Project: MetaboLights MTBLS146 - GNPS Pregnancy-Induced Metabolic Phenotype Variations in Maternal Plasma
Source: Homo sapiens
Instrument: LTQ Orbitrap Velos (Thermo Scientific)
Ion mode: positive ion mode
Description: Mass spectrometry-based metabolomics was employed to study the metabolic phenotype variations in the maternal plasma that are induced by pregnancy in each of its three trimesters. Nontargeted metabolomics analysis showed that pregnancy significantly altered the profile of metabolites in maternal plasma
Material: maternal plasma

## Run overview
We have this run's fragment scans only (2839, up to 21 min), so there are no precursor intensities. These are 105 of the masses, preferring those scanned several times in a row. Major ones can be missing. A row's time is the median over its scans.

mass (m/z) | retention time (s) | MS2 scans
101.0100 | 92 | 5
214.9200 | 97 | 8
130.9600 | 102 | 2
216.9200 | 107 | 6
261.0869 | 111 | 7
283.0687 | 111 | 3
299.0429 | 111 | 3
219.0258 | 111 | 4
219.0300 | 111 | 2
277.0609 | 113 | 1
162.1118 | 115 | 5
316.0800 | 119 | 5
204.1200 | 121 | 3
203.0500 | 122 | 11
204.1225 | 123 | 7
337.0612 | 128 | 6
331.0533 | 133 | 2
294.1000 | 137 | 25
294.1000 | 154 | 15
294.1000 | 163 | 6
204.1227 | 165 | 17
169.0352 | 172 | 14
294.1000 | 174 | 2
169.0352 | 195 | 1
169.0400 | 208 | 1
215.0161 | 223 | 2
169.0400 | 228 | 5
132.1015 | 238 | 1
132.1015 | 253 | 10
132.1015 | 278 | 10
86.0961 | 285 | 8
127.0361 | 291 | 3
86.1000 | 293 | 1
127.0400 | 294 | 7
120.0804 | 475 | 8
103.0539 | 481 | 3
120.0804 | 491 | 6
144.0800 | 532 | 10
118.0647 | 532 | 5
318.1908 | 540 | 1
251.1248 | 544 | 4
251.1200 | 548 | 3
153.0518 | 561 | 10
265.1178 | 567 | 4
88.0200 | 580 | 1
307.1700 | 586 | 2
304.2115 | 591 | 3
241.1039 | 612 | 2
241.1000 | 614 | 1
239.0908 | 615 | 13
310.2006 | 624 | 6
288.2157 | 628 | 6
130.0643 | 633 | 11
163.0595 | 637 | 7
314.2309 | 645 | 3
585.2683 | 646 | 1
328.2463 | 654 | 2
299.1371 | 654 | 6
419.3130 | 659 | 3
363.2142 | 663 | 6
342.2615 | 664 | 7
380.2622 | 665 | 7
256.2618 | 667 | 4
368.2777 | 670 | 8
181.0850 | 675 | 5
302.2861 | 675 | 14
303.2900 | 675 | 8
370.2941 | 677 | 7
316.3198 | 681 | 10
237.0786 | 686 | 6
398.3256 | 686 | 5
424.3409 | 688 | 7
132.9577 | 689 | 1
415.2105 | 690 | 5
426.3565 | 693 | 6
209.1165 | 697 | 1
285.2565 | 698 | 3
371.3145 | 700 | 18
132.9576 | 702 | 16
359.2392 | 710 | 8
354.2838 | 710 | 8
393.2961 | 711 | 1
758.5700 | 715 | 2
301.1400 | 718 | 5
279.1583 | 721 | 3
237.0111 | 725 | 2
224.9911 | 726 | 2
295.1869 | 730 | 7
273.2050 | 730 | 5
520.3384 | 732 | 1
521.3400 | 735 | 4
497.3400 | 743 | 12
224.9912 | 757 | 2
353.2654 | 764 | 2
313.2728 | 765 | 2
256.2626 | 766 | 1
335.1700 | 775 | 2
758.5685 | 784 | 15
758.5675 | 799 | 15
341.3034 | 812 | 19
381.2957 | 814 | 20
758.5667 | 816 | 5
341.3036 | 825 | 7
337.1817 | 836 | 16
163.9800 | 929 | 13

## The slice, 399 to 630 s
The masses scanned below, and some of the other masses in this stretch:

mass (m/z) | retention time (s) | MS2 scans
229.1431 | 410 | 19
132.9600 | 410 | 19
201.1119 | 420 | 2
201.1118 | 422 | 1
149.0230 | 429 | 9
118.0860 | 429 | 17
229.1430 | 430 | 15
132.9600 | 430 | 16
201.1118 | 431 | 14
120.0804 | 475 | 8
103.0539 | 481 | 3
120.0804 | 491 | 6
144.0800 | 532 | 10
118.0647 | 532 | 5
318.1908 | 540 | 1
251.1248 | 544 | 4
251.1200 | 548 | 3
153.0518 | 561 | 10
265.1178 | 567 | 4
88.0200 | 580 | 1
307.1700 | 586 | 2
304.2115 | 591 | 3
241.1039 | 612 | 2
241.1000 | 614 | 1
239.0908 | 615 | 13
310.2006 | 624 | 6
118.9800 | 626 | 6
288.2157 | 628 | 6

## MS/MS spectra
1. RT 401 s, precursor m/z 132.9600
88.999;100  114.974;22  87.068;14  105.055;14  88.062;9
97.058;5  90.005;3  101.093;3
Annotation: Likely inorganic or metal-containing ion. A better scan would help confirm this. Estimated probability 0.78.

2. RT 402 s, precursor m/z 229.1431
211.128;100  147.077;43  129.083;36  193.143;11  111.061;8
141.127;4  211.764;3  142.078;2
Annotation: Ion formula probably C12H21O4+. A better scan would help confirm this. Much of the strong signal is not assigned to this ion.

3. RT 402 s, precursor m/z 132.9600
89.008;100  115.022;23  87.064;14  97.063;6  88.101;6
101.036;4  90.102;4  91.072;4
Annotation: Likely inorganic or metal-containing ion. A better scan would help confirm this. Estimated probability 0.78.

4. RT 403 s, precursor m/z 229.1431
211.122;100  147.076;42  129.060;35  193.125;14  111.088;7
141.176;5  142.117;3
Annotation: Ion formula probably C12H21O4+. A better scan would help confirm this. Much of the strong signal is not assigned to this ion.

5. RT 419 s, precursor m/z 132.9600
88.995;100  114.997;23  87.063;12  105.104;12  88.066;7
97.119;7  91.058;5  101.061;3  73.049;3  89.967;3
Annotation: Likely inorganic or metal-containing ion. A better scan would help confirm this. Estimated probability 0.78.

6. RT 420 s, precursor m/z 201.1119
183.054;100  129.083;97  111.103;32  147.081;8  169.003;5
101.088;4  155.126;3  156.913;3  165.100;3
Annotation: Ion formula probably C10H17O4+. A better scan would help confirm this. Much of the strong signal is not assigned to this ion.

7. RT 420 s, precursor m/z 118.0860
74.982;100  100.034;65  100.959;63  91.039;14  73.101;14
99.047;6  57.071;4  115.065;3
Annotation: Ion formula probably C5H12NO2+. Much of the strong signal is not assigned to this ion.

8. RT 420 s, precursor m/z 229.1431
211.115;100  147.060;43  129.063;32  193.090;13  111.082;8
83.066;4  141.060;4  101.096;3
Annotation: The ion is C12H21O4+. A better scan would help confirm this. Much of the strong signal is not assigned to this ion.

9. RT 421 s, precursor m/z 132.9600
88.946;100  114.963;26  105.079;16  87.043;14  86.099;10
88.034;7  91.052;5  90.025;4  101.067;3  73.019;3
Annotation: Likely inorganic or metal-containing ion. A better scan would help confirm this. Estimated probability 0.78.

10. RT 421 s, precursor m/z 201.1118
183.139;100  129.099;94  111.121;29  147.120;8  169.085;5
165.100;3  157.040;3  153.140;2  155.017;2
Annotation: Ion formula probably C10H17O4+. A better scan would help confirm this. Much of the strong signal is not assigned to this ion.

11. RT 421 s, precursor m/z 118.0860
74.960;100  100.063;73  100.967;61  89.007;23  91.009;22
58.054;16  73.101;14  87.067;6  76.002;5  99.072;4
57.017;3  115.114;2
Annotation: Ion formula probably C5H12NO2+. Much of the strong signal is not assigned to this ion.

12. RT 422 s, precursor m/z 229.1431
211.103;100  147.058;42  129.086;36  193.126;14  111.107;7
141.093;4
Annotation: Ion formula probably C12H21O4+. A better scan would help confirm this. Much of the strong signal is not assigned to this ion.

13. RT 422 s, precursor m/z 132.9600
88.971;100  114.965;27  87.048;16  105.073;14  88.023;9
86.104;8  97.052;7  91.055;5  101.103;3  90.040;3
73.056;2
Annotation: Likely inorganic or metal-containing ion. A better scan would help confirm this. Estimated probability 0.78.

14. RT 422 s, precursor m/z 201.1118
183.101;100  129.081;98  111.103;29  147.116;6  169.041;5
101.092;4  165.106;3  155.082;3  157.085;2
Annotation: Ion formula probably C10H17O4+. A better scan would help confirm this. Much of the strong signal is not assigned to this ion.

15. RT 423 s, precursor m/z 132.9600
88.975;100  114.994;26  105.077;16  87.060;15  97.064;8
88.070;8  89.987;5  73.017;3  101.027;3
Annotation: Likely inorganic or metal-containing ion. A better scan would help confirm this. Estimated probability 0.78.

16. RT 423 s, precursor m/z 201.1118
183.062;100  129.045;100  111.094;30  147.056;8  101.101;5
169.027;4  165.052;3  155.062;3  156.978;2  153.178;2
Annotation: Ion formula probably C10H17O4+. A better scan would help confirm this. Much of the strong signal is not assigned to this ion.

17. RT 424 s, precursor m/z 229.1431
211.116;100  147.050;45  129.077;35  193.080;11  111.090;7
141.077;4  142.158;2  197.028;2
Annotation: The ion is C12H21O4+. A better scan would help confirm this. Much of the strong signal is not assigned to this ion.

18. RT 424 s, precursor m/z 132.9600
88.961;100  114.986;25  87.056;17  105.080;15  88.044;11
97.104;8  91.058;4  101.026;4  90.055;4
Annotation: Likely inorganic or metal-containing ion. A better scan would help confirm this. Estimated probability 0.78.

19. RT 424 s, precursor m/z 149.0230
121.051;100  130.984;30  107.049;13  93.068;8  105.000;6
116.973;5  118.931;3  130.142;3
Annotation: Ion formula probably C8H5O3+. A better scan would help confirm this. Much of the strong signal is not assigned to this ion.

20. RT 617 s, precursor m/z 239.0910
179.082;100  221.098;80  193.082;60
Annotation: Ion formula probably C12H15O5+. A better scan would help confirm this. Much of the strong signal is not assigned to this ion.

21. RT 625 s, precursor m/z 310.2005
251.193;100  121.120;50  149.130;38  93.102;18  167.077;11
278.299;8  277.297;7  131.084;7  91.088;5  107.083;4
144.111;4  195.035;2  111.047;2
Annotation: Ion formula probably C15H29NNaO4+. This ion alone may not settle the call. Much of the strong signal is not assigned to this ion.

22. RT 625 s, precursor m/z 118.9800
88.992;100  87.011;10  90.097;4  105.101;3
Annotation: Likely inorganic or metal-containing ion. A better scan would help confirm this. Estimated probability 0.78.

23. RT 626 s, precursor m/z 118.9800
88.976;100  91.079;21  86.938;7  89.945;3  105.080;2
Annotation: Likely inorganic or metal-containing ion. Estimated probability 0.65.

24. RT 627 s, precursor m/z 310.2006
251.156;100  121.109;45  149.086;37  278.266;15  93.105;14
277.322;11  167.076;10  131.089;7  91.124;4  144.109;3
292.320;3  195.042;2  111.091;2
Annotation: Ion formula probably C15H29NNaO4+. This ion alone may not settle the call. Much of the strong signal is not assigned to this ion.

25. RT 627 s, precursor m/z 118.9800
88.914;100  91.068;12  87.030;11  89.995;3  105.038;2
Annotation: Likely inorganic or metal-containing ion. A better scan would help confirm this. Estimated probability 0.78.

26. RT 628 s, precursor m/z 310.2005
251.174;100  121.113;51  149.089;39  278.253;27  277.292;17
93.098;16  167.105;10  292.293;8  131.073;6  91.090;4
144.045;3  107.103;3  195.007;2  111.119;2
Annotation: Ion formula probably C15H29NNaO4+. This ion alone may not settle the call. Much of the strong signal is not assigned to this ion.

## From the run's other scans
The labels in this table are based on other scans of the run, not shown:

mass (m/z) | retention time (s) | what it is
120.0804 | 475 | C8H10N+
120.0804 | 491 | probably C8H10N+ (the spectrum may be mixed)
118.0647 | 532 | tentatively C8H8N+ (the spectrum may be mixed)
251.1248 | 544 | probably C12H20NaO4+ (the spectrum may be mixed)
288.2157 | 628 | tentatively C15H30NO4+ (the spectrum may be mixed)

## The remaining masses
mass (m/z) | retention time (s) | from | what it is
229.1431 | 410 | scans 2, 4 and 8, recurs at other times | tentatively C12H21O4+ (the spectrum may be mixed) (perhaps background, or a peak's tail)
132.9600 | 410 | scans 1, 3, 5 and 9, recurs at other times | probably an inorganic or metal-containing ion (perhaps background, or a peak's tail)
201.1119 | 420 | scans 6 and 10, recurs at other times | tentatively C10H17O4+ (the spectrum may be mixed) (perhaps background, or a peak's tail)
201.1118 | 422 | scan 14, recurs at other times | tentatively C10H17O4+ (the spectrum may be mixed) (perhaps background, or a peak's tail)
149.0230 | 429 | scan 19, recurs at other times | tentatively C8H5O3+ (the spectrum may be mixed) (perhaps background, or a peak's tail)
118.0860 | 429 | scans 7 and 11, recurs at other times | tentatively C5H12NO2+ (the spectrum may be mixed) (perhaps background, or a peak's tail)
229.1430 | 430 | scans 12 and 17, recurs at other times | tentatively C12H21O4+ (the spectrum may be mixed) (perhaps background, or a peak's tail)
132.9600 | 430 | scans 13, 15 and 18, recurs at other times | probably an inorganic or metal-containing ion (perhaps background, or a peak's tail)
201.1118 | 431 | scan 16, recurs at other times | tentatively C10H17O4+ (the spectrum may be mixed) (perhaps background, or a peak's tail)
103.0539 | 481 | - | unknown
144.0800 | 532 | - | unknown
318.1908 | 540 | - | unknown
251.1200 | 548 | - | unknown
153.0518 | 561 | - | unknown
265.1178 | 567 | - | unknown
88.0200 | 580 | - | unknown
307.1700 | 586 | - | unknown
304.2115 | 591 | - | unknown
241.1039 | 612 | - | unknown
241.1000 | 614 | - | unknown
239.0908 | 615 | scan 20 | tentatively C12H15O5+ (the spectrum may be mixed)
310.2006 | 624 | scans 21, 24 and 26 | tentatively C15H29NNaO4+ (the spectrum may be mixed)
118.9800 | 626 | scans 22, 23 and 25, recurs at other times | probably an inorganic or metal-containing ion (perhaps background, or a peak's tail)